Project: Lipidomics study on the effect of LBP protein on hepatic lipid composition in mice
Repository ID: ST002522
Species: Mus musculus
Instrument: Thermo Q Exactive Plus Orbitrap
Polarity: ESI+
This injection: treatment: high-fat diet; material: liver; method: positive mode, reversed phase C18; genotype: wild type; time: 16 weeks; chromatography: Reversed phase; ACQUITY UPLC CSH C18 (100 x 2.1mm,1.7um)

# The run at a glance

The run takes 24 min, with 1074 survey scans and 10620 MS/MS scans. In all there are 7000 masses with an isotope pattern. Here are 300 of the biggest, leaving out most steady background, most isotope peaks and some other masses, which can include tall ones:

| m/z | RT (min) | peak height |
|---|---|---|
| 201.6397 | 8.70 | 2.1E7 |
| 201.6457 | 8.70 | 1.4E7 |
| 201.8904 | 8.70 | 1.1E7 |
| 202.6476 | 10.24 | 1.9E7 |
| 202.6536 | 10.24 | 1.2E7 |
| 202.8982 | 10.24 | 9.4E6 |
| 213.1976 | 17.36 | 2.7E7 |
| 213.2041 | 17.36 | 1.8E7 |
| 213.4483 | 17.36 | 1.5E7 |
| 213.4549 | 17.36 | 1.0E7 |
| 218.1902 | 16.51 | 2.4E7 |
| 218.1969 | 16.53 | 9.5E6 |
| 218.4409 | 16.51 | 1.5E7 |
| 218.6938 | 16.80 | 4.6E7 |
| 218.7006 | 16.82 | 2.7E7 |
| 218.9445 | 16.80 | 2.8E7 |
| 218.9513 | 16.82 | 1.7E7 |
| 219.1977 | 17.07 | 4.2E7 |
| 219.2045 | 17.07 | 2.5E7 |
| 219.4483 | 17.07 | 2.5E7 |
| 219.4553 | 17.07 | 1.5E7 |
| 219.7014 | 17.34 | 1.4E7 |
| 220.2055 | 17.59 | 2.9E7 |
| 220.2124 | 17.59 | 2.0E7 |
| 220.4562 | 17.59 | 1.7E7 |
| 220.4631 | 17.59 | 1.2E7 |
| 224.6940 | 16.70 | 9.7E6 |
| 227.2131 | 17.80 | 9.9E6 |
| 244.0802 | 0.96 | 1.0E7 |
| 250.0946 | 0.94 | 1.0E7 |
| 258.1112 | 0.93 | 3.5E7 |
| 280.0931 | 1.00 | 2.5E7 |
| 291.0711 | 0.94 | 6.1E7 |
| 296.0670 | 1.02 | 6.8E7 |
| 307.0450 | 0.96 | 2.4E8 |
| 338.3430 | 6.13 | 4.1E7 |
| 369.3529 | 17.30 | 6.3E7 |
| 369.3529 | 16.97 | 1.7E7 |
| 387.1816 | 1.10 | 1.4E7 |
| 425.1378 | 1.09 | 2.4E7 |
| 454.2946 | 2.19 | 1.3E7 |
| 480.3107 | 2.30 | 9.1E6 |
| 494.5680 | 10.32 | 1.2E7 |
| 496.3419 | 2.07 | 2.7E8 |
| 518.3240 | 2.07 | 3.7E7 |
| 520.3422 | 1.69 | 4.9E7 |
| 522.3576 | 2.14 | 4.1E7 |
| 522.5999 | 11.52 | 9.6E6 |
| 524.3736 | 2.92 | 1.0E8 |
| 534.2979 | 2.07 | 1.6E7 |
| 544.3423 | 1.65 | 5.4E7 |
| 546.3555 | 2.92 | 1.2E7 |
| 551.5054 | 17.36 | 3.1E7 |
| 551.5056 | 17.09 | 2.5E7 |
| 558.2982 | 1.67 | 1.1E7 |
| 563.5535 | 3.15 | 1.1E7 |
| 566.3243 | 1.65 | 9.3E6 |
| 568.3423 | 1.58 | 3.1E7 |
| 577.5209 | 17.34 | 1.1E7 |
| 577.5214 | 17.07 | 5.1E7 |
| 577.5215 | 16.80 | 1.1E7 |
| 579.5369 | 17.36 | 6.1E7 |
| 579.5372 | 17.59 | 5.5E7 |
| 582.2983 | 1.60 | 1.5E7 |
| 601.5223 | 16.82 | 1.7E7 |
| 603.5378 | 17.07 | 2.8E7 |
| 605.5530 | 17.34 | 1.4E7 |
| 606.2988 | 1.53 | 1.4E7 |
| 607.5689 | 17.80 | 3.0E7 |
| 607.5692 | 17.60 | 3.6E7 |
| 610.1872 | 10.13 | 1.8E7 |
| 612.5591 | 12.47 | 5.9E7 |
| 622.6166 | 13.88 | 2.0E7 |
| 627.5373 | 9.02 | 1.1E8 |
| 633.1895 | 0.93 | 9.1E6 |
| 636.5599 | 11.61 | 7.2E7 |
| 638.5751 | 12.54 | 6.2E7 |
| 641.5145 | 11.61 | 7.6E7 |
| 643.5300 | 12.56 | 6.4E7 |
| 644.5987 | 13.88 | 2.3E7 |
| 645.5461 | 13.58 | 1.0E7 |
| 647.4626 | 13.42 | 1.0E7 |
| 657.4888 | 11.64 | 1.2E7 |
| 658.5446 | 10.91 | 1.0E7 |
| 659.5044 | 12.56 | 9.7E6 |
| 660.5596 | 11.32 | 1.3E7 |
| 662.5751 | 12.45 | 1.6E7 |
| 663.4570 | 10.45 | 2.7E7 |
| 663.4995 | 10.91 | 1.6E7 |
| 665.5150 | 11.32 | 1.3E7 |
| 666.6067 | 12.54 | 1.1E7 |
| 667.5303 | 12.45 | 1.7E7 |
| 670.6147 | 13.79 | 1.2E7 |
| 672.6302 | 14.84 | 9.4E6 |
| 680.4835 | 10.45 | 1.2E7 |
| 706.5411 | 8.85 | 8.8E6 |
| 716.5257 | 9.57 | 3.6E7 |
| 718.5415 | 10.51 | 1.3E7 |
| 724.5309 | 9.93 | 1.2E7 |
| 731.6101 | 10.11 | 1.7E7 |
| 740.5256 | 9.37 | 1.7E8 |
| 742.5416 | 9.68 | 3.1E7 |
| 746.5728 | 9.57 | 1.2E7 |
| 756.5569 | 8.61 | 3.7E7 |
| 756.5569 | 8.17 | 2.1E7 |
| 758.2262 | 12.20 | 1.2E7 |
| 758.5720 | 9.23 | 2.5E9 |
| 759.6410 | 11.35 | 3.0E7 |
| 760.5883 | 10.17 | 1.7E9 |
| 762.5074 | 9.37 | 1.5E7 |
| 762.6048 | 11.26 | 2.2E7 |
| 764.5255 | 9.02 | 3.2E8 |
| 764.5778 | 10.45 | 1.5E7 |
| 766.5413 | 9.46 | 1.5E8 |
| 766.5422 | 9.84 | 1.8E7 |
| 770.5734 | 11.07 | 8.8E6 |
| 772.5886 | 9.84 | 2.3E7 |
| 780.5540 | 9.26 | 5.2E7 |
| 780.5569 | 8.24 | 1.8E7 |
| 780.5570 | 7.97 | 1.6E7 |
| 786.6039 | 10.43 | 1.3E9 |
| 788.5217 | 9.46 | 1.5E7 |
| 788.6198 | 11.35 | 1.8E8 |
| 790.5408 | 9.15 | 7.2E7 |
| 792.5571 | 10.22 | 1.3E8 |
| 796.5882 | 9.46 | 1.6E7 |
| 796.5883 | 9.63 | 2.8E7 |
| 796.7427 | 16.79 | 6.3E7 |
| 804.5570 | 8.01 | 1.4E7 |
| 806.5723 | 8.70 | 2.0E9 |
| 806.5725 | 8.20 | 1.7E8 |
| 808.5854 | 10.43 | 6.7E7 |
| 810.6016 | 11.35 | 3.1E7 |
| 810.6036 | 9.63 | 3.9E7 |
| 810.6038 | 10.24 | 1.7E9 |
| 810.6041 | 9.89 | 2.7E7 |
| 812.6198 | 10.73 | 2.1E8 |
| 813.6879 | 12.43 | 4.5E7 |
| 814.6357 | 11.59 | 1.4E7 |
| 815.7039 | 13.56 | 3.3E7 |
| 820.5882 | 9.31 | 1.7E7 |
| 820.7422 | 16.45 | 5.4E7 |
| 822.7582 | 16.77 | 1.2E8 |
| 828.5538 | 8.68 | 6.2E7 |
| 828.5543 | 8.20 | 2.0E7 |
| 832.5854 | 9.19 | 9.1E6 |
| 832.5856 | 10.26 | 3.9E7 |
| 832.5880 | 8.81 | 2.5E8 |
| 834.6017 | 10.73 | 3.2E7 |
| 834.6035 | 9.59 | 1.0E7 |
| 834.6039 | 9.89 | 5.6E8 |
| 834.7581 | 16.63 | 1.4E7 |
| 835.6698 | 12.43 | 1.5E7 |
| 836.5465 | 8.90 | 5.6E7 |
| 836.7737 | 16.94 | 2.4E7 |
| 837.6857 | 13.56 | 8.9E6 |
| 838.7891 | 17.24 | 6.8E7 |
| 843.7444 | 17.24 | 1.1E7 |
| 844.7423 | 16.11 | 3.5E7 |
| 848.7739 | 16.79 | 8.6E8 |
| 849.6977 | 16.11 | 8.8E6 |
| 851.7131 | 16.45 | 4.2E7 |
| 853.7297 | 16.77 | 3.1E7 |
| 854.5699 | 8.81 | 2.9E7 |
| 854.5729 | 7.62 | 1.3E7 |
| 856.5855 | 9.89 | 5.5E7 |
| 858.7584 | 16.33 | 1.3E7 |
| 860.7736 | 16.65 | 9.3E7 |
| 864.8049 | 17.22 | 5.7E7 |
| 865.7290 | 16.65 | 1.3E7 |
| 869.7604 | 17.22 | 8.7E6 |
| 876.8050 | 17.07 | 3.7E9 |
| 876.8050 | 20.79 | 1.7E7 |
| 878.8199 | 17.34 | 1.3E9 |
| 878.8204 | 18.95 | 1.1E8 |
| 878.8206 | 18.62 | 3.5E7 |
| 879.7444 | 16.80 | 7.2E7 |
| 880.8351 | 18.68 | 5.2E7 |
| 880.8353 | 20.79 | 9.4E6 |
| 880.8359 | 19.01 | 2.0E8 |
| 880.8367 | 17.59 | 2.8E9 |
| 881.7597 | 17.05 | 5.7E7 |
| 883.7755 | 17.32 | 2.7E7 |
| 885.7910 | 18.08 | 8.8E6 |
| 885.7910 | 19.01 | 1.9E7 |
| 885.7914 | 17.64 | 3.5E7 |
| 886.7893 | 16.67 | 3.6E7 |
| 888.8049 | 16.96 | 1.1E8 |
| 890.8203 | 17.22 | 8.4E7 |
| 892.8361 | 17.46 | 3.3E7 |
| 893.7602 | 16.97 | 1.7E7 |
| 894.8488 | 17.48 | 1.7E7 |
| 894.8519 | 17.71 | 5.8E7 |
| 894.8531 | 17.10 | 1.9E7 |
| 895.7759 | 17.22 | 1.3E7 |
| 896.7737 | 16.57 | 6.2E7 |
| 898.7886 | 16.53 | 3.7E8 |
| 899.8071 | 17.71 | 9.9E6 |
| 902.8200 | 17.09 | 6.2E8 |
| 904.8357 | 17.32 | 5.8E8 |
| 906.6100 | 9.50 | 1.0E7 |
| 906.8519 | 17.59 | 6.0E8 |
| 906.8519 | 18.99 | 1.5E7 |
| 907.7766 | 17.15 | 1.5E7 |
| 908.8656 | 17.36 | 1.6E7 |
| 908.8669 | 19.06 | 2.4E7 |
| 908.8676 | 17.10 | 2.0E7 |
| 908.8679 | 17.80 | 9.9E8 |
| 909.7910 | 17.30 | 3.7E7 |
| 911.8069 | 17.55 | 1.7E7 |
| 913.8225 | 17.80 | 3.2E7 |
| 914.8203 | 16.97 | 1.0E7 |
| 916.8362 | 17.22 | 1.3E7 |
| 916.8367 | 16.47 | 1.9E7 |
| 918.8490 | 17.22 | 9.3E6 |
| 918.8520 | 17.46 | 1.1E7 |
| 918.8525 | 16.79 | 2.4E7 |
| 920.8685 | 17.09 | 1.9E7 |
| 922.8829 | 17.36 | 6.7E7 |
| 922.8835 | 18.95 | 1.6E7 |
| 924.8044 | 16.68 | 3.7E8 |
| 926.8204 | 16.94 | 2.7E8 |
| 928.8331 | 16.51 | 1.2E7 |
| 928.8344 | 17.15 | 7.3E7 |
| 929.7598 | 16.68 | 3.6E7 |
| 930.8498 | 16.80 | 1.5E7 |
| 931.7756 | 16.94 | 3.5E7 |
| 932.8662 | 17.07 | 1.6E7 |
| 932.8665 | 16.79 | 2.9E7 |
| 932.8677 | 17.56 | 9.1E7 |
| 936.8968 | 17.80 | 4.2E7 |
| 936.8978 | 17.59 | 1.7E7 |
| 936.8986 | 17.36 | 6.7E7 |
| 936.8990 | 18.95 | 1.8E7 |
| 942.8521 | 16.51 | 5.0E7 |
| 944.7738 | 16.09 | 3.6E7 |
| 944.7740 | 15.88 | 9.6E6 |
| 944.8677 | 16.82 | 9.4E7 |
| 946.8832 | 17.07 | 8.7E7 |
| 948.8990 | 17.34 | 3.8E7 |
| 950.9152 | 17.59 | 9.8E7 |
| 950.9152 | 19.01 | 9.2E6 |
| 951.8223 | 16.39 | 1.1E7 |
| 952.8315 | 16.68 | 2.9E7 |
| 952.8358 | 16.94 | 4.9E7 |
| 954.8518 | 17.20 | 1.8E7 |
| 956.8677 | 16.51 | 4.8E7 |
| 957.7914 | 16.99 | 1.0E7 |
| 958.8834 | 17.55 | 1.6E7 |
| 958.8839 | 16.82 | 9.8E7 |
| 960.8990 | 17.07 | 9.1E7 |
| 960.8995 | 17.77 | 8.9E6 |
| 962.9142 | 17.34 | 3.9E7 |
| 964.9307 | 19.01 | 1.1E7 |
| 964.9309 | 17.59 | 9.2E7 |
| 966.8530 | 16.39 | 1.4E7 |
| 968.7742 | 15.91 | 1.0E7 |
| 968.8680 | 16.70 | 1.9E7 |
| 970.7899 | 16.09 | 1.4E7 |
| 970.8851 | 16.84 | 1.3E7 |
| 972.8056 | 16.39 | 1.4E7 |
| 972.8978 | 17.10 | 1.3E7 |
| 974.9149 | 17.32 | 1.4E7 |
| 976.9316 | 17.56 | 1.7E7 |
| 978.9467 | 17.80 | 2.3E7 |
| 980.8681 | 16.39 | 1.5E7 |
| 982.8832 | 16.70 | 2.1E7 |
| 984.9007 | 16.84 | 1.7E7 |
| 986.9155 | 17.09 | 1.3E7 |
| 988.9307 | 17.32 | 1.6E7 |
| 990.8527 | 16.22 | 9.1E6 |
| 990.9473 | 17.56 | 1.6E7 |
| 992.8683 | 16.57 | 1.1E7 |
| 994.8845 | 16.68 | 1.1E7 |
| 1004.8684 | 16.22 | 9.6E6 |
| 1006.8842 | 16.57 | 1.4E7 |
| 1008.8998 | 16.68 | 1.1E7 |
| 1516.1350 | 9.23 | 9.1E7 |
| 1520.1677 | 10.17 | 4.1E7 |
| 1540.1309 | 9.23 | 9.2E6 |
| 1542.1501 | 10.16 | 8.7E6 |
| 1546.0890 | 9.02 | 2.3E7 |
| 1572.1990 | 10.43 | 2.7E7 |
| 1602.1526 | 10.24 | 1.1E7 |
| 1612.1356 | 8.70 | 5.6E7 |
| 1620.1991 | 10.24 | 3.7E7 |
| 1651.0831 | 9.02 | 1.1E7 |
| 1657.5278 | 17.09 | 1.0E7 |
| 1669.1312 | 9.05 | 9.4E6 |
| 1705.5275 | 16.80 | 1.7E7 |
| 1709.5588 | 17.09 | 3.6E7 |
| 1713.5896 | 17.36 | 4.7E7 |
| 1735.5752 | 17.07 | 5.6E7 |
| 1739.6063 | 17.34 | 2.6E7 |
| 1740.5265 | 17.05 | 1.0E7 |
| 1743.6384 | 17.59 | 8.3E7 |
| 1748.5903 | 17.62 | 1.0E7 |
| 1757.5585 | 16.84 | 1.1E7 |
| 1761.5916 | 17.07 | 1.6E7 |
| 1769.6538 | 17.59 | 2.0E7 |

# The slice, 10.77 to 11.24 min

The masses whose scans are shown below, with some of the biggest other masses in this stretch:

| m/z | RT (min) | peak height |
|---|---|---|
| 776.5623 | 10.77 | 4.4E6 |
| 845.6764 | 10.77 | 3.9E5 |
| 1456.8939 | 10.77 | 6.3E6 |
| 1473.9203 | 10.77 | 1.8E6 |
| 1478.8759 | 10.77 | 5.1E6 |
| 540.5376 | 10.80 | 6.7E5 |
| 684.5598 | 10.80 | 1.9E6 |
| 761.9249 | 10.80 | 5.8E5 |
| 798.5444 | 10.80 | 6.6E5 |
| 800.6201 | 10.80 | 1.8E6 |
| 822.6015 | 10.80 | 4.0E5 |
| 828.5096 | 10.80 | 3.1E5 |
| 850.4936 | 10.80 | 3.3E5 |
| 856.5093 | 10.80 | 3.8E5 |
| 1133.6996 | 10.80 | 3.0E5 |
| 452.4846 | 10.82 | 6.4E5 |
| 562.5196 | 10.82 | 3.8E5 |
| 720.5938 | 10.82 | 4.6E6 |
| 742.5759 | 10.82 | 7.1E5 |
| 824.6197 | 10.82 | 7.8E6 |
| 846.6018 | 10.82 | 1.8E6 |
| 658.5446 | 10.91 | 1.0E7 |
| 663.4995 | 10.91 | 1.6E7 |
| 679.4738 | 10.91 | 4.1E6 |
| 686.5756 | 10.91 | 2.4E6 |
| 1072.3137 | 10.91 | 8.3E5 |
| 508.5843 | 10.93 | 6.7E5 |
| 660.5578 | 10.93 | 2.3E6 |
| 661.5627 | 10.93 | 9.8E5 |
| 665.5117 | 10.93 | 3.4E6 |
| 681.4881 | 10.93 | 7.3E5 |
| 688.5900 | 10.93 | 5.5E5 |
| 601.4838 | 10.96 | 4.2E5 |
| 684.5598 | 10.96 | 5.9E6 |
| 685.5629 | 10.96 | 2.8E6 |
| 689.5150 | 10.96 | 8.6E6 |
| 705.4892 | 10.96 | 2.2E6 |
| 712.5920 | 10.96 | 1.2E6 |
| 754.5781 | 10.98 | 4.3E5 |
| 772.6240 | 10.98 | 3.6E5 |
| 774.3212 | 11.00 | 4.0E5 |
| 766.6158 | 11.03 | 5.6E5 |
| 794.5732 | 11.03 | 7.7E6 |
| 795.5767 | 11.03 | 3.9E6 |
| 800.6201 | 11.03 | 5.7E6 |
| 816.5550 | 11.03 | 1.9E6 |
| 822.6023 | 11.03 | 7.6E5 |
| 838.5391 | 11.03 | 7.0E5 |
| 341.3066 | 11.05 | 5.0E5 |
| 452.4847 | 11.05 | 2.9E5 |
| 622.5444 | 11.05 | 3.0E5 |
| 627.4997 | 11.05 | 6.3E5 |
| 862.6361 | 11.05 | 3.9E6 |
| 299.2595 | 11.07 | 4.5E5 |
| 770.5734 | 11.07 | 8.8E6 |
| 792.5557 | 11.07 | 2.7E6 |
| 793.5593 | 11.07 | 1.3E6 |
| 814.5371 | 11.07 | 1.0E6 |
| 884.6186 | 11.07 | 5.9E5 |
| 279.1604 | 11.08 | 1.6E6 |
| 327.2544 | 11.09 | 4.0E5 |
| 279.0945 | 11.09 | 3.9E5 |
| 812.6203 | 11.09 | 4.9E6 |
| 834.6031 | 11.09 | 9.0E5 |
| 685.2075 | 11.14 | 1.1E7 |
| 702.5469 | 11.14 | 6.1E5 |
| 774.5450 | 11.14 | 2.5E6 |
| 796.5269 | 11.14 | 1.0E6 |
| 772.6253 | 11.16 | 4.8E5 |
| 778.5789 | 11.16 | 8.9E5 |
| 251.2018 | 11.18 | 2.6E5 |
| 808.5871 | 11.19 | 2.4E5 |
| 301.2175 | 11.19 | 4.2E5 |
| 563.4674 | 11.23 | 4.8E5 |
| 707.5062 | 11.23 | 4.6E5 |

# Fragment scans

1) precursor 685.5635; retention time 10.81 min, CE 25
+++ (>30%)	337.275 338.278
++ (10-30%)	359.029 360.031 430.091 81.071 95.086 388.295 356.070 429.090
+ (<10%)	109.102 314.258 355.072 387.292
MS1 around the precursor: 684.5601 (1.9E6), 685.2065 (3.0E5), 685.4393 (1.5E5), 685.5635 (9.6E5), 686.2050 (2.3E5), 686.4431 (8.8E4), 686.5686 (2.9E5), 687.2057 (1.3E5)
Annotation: Best ion formula, uncertain: C43H74NO5+. What was isolated is the M+1 isotope of that ion.

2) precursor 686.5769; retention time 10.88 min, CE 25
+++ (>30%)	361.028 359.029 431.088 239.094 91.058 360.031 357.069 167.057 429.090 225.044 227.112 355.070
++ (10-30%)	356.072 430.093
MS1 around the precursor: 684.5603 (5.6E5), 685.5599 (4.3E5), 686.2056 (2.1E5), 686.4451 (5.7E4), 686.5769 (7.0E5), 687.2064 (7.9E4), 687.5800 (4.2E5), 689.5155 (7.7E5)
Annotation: Ion formula C43H76NO5+; adduct and structure open. This scan alone may not settle the call.

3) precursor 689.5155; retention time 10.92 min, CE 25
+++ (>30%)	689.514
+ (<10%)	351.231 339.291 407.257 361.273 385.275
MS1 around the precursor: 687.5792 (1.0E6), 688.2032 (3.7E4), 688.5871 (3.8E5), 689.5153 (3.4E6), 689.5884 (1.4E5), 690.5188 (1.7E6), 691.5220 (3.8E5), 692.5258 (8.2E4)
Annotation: Best ion formula, uncertain: C43H70NaO5+. This ion alone may not settle the call.

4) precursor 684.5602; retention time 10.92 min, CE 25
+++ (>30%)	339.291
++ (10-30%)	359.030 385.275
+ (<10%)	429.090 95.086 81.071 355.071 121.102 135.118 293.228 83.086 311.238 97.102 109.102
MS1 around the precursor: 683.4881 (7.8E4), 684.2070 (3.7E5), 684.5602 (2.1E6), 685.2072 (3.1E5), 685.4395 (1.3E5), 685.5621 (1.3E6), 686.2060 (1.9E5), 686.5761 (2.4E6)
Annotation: Comes out with scan 3, and together they fit one molecule, C43H70O5, as [M+Na]+ there and [M+NH4]+ here. That would make the ion C43H74NO5+.

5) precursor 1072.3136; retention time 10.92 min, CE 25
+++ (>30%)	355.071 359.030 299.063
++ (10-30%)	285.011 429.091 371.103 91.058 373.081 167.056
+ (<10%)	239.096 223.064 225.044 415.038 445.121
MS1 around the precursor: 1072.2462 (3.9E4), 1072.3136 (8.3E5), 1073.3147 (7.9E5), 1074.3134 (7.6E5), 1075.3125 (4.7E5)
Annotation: Likely siloxane background ion.

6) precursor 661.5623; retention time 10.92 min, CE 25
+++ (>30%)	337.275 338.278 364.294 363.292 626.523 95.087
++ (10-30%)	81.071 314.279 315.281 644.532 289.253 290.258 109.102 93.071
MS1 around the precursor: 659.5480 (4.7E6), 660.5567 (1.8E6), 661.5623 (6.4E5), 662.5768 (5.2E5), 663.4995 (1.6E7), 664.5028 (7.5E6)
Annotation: Ion formula C41H74NO5+; adduct and structure open. What was isolated is the M+1 isotope of that ion.

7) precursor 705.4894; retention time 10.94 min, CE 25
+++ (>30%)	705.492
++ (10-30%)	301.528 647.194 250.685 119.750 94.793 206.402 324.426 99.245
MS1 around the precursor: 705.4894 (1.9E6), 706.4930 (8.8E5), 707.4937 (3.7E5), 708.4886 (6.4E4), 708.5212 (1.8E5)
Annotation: Elutes with scan 3, and the two masses fit one molecule, C43H70O5, as [M+Na]+ there and [M+K]+ here. So this ion is probably C43H70KO5+.

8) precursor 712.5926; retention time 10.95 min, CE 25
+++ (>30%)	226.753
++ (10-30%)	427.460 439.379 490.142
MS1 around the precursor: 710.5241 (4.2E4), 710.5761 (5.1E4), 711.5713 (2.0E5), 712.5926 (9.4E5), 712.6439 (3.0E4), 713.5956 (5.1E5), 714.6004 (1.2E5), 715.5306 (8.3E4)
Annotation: Ion formula C45H78NO5+; adduct and structure open. This scan alone may not settle the call. Some main peaks are unassigned, so the spectrum may be mixed.

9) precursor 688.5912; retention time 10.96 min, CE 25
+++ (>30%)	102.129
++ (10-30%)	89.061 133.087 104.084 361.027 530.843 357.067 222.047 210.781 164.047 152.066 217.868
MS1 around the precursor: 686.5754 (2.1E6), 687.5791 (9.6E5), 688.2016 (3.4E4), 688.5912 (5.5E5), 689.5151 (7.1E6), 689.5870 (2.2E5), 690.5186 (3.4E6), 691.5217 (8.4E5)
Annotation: Best ion formula, uncertain: C43H78NO5+.

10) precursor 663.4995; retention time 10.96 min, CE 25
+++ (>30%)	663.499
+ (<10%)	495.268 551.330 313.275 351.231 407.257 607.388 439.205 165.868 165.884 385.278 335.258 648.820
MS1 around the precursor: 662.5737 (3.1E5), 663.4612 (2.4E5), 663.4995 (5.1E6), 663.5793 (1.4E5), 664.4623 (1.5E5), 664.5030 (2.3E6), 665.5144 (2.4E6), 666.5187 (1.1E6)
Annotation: Ion formula C41H68NaO5+; adduct and structure open. This ion alone may not settle the call.

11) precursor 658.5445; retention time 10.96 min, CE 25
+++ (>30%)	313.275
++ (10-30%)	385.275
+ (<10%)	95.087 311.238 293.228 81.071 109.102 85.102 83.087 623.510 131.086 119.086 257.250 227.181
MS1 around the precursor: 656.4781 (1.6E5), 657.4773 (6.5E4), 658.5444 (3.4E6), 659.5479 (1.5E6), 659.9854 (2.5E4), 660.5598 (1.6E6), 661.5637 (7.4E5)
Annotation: Comes out with scan 10, and the two masses fit one molecule, C41H68O5, as [M+Na]+ there and [M+NH4]+ here. Fragments: 95.087 C7H11+, 81.071 C6H9+. The fragments point to diacylglycerol: DG 16:0_22:6, C41H68O5, [M+NH4]+. Double-bond positions are not determined.

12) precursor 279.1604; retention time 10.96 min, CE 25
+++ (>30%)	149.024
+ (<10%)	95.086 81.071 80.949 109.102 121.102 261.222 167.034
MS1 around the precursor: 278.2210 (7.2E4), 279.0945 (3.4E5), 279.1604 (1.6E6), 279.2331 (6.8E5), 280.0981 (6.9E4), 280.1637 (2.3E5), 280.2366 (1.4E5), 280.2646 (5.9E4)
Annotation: C16H23O4+; most likely C16H22O4 as [M+H]+. No structure assigned.

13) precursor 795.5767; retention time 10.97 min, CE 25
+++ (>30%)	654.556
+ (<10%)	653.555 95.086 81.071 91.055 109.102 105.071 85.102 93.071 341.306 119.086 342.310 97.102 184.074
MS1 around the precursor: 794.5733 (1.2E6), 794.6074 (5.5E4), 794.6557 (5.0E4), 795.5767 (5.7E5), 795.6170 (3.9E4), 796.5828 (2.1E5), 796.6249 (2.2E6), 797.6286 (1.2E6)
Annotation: Ion formula C45H81NO8P+; adduct and structure open. Likely class: Glycerophospholipids. What was isolated is the M+1 isotope of that ion.

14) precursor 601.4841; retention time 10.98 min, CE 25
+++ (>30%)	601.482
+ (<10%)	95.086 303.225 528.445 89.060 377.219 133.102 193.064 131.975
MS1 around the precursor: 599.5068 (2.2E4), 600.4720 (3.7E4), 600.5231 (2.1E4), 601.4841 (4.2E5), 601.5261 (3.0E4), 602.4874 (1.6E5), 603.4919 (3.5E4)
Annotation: C36H66NaO5+; most likely C36H66O5 as [M+Na]+. No structure assigned. Likely class: Glycerolipids. This scan alone may not settle the call.

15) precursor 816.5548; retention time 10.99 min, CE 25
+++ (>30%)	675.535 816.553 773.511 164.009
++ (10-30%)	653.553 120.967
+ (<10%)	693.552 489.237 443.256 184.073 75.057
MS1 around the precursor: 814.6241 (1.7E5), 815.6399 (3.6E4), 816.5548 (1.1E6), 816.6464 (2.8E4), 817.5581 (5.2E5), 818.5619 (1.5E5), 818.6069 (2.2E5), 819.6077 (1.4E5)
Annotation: Ion formula C45H80NNaO8P+; adduct and structure open.

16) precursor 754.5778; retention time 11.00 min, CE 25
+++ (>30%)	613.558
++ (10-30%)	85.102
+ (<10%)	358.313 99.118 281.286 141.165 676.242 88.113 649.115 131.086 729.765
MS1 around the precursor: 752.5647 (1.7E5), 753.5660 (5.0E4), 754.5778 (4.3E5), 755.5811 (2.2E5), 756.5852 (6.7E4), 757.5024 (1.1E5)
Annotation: Assigned ions: 358.313 C24H40NO+, 85.102 C6H13+. Ion formula C43H81NO7P+; adduct and structure open.

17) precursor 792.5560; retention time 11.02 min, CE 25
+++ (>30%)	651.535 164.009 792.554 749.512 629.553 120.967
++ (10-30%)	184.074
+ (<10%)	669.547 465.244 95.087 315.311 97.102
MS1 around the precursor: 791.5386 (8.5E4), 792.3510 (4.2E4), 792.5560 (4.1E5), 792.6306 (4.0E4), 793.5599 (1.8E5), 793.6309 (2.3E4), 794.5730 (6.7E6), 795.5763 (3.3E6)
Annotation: Best ion formula, uncertain: C43H80NNaO8P+. Likely class: Glycerophospholipids.

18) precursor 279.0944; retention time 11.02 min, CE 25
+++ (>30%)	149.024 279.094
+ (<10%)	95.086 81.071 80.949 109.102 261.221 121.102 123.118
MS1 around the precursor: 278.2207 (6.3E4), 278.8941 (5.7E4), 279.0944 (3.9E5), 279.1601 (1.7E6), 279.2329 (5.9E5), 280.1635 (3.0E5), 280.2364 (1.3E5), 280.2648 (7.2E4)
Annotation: Ion formula C18H16OP+; adduct and structure open. Some main peaks are unassigned, so the spectrum may be mixed. The spectrum may be mixed.

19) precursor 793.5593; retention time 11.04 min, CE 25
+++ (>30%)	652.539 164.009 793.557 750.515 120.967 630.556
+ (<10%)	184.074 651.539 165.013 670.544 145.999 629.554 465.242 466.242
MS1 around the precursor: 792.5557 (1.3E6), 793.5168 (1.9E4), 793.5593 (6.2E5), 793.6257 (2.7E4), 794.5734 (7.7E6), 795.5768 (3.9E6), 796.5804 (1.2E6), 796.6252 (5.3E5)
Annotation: Best ion formula, uncertain: C45H79NO8P+. Likely class: Glycerophospholipids. What was isolated is the M+1 isotope of that ion.

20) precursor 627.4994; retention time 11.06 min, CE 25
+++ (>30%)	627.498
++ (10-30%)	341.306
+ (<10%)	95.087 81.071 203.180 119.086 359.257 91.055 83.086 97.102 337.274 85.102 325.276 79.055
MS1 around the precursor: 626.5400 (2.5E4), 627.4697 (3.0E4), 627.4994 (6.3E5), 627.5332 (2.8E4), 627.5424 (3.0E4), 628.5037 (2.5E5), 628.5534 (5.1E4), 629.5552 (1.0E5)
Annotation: Ion formula C38H68NaO5+; adduct and structure open. Likely class: Glycerolipids. This ion alone may not settle the call.

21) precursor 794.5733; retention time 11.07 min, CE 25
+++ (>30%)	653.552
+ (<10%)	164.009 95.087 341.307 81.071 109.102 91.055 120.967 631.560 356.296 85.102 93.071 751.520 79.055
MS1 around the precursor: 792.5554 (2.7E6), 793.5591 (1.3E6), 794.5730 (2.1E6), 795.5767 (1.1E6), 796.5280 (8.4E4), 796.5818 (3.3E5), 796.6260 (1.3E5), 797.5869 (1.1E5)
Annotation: Elutes with scan 15, and the two masses fit one molecule, C45H80NO8P, as [M+Na]+ there and [M+H]+ here. [M+H]+ of PE 40:5, C45H80NO8P (rule-based lipid annotation).

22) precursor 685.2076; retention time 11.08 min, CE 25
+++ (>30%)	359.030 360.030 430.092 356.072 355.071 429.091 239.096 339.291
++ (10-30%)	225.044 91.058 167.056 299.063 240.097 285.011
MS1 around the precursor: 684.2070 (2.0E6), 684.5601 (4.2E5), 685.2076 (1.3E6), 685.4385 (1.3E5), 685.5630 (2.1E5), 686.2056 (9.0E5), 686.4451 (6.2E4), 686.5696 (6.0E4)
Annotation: Likely siloxane background ion.

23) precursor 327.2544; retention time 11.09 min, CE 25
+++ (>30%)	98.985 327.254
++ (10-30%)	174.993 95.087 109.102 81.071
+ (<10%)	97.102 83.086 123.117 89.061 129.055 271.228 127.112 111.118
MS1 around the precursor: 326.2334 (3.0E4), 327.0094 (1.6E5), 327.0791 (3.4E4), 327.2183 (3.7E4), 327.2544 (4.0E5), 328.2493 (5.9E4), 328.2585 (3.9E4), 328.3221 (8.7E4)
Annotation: Ion formula C19H35O4+; adduct and structure open. This scan alone may not settle the call.

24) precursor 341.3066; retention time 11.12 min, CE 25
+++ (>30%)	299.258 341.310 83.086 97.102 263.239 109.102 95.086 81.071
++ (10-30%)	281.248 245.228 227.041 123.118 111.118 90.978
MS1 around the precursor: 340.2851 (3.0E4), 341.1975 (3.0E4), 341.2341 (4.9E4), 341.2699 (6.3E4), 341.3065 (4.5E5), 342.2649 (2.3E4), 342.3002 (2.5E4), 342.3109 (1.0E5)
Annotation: Small ions: 109.102 C8H13+, 97.102 C7H13+, 95.086 C7H11+, 83.086 C6H11+, 81.071 C6H9+. No confident formula. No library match.

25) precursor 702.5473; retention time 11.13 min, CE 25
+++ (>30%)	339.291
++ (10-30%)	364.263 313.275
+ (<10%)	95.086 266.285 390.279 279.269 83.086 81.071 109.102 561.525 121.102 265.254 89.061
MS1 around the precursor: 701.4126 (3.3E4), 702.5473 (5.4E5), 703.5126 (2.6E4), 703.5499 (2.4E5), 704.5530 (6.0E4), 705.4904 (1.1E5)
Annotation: Assigned ions: 390.279 C20H41NO4P+, 95.086 C7H11+, 83.086 C6H11+. Ion formula C39H77NO7P+; adduct and structure open.

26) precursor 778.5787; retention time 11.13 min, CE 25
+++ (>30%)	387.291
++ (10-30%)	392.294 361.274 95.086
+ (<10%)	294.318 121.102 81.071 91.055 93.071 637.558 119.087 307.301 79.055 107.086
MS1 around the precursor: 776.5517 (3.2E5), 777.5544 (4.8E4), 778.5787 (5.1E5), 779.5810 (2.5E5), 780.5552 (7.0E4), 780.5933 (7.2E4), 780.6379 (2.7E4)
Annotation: Fragments: 392.294 C20H43NO4P+, 95.086 C7H11+. Ion formula C45H81NO7P+; adduct and structure open.

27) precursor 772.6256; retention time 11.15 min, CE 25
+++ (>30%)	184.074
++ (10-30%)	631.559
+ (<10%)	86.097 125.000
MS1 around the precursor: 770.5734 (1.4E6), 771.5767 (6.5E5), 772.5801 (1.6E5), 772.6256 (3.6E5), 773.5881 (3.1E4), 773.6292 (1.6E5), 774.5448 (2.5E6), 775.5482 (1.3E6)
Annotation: Level 3: PC O-36:2 | C44H86NO7P | [M+H]+. Sum composition; the individual chains are not resolved.

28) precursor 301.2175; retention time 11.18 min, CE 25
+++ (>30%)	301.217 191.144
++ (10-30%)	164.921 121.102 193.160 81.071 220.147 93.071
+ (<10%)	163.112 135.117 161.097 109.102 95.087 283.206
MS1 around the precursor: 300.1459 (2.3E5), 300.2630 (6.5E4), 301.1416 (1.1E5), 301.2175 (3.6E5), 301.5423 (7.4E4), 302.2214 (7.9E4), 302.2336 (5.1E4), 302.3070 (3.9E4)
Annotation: Fragments: 193.160 C13H21O+, 191.144 C13H19O+, 163.112 C11H15O+, 121.102 C9H13+, 93.071 C7H9+, 81.071 C6H9+. Ion formula C20H29O2+; adduct and structure open.

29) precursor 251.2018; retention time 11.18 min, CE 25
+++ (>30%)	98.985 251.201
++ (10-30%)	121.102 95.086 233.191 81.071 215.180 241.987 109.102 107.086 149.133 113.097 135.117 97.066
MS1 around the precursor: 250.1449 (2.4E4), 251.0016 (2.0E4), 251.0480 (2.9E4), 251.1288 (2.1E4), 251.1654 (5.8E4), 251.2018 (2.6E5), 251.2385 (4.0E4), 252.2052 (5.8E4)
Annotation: Neutral losses: H2O to 233.191, 2 H2O to 215.180. Fragments: 233.191 C16H25O+, 121.102 C9H13+, 95.086 C7H11+, 81.071 C6H9+. Ion formula C16H27O2+; adduct and structure open.

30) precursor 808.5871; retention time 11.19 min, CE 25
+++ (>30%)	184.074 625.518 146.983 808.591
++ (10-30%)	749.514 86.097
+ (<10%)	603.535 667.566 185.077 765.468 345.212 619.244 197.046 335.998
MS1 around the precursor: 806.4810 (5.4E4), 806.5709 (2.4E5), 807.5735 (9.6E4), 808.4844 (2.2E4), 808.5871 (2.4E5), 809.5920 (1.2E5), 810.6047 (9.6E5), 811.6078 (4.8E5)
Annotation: Neutral losses: C3H9N to 749.514. Best ion formula, uncertain: C44H84NNaO8P+. Likely class: Glycerophospholipids. This scan alone may not settle the call.

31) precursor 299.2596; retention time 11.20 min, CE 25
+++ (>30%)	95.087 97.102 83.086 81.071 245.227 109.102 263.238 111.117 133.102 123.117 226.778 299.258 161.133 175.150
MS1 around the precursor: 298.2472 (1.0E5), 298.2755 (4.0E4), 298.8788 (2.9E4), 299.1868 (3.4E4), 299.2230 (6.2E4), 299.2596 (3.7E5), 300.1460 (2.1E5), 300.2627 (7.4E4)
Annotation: Fragment formulas: 97.102 C7H13+, 95.087 C7H11+, 83.086 C6H11+. Ion formula C18H35O3+; adduct and structure open.

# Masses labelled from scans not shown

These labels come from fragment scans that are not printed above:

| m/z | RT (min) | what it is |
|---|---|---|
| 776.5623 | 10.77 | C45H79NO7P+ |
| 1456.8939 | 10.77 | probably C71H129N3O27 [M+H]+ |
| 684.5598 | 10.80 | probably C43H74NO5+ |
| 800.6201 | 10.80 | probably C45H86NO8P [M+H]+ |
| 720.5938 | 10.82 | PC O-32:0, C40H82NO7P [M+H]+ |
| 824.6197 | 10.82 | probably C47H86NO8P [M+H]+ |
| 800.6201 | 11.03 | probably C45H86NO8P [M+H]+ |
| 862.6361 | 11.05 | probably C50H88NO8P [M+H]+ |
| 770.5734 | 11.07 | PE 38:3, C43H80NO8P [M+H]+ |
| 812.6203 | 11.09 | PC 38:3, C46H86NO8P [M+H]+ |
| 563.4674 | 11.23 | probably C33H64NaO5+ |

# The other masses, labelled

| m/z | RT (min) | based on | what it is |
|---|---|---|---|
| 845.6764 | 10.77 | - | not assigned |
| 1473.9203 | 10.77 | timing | probably [M+NH4]+ of the molecule that gives 1456.8939 (C71H129N3O27) |
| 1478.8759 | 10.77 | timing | probably [M+Na]+ of the molecule that gives 1456.8939 (C71H129N3O27) |
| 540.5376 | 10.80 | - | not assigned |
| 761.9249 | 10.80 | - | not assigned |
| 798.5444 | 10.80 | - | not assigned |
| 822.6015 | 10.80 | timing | probably [M+Na]+ of the molecule that gives 800.6201 (C45H86NO8P) |
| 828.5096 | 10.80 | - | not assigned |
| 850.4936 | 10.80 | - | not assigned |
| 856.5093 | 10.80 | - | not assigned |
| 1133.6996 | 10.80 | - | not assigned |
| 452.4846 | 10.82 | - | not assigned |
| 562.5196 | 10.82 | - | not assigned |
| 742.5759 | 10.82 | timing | probably [M+Na]+ of the molecule that gives 720.5938 (PC O-32:0) |
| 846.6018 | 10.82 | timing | probably [M+Na]+ of the molecule that gives 824.6197 (C47H86NO8P) |
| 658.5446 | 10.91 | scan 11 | DG 16:0_22:6, C41H68O5 [M+NH4]+ |
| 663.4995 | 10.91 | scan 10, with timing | probably [M+Na]+ of the molecule that gives 658.5446 (DG 16:0_22:6) |
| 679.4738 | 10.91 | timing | probably [M+K]+ of the molecule that gives 658.5446 (DG 16:0_22:6) |
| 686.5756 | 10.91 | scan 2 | probably C43H76NO5+ |
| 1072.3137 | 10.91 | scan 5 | probably a siloxane background ion |
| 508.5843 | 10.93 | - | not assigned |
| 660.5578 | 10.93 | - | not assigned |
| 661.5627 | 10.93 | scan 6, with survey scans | probably an isotope peak of 660.5578 |
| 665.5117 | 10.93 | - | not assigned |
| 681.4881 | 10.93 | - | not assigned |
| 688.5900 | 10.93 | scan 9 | tentatively C43H78NO5+ |
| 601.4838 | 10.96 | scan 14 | probably C36H66O5 [M+Na]+ |
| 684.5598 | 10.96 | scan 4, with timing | probably [M+NH4]+ of the molecule that gives 689.5150 (tentatively C43H70O5) |
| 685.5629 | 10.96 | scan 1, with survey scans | probably an isotope peak of 684.5598 |
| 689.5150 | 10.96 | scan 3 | tentatively C43H70NaO5+, which with 684.5598 and 705.4892 fits [M+Na]+ of C43H70O5 |
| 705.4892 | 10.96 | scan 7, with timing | probably [M+K]+ of the molecule that gives 689.5150 (tentatively C43H70O5) |
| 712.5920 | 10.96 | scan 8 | probably C45H78NO5+ (the spectrum may be mixed) |
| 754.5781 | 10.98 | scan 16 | probably C43H81NO7P+ |
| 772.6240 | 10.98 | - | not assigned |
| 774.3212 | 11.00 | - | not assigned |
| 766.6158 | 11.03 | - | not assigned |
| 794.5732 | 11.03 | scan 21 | PE 40:5, C45H80NO8P [M+H]+ |
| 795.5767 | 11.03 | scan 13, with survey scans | probably an isotope peak of 794.5732 |
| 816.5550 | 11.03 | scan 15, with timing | probably [M+Na]+ of the molecule that gives 794.5732 (PE 40:5) |
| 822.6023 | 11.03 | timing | probably [M+Na]+ of the molecule that gives 800.6201 (C45H86NO8P) |
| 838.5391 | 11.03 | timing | probably [M+2Na-H]+ of the molecule that gives 794.5732 (PE 40:5) |
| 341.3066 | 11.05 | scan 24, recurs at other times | not assigned (perhaps background, or a peak's tail) |
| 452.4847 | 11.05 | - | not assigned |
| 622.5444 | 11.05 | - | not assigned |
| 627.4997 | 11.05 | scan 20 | probably C38H68NaO5+ |
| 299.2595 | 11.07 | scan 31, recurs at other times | C18H35O3+ (perhaps background, or a peak's tail) |
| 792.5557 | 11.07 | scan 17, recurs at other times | tentatively C43H80NNaO8P+ (perhaps background, or a peak's tail) |
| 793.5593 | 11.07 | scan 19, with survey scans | probably an isotope peak of 792.5557 |
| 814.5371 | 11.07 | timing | probably [M+2Na-H]+ of the molecule that gives 770.5734 (PE 38:3) |
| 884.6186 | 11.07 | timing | probably [M+Na]+ of the molecule that gives 862.6361 (C50H88NO8P) |
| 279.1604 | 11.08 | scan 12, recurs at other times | probably C16H22O4 [M+H]+ (perhaps background, or a peak's tail) |
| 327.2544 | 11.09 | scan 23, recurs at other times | probably C19H35O4+ (perhaps background, or a peak's tail) |
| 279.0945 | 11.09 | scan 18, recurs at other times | probably C18H16OP+ (the spectrum may be mixed) (perhaps background, or a peak's tail) |
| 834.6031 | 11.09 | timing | probably [M+Na]+ of the molecule that gives 812.6203 (PC 38:3) |
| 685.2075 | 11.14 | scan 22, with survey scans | probably an isotope peak of 684.2071 |
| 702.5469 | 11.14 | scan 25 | probably C39H77NO7P+ |
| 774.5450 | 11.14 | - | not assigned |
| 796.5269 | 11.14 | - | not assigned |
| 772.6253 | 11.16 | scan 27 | PC O-36:2, C44H86NO7P [M+H]+ |
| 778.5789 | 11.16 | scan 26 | probably C45H81NO7P+ |
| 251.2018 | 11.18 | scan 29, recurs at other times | C16H27O2+ (perhaps background, or a peak's tail) |
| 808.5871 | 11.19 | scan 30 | tentatively C44H84NNaO8P+ |
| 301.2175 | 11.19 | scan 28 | C20H29O2+ |
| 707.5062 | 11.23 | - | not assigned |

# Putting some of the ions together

- At 10.77 min, 3 masses probably come from one molecule, C71H129N3O27: 1456.8939 [M+H]+, 1478.8759 [M+Na]+ and 1473.9203 [M+NH4]+.
- At 10.80 min, 2 masses probably come from one molecule, C45H86NO8P: 800.6201 [M+H]+ and 822.6015 [M+Na]+.
- At 10.82 min, 2 masses probably come from one molecule, PC O-32:0 (C40H82NO7P): 720.5938 [M+H]+ and 742.5759 [M+Na]+.
- At 10.82 min, 2 masses probably come from one molecule, C47H86NO8P: 824.6197 [M+H]+ and 846.6018 [M+Na]+.
- At 10.91 min, 3 masses probably come from one molecule, DG 16:0_22:6 (C41H68O5): 658.5446 [M+NH4]+, 663.4995 [M+Na]+ and 679.4738 [M+K]+.
- At 10.96 min, 3 masses probably come from one molecule, C43H70O5: 689.5150 [M+Na]+, 684.5598 [M+NH4]+ and 705.4892 [M+K]+.
- At 11.03 min, 3 masses probably come from one molecule, PE 40:5 (C45H80NO8P): 794.5732 [M+H]+, 816.5550 [M+Na]+ and 838.5391 [M+2Na-H]+.
- At 11.03 min, 2 masses probably come from one molecule, C45H86NO8P: 800.6201 [M+H]+ and 822.6023 [M+Na]+.
- At 11.05 min, 2 masses probably come from one molecule, C50H88NO8P: 862.6361 [M+H]+ and 884.6186 [M+Na]+.
- At 11.07 min, 2 masses probably come from one molecule, PE 38:3 (C43H80NO8P): 770.5734 [M+H]+ and 814.5371 [M+2Na-H]+.
- At 11.09 min, 2 masses probably come from one molecule, PC 38:3 (C46H86NO8P): 812.6203 [M+H]+ and 834.6031 [M+Na]+.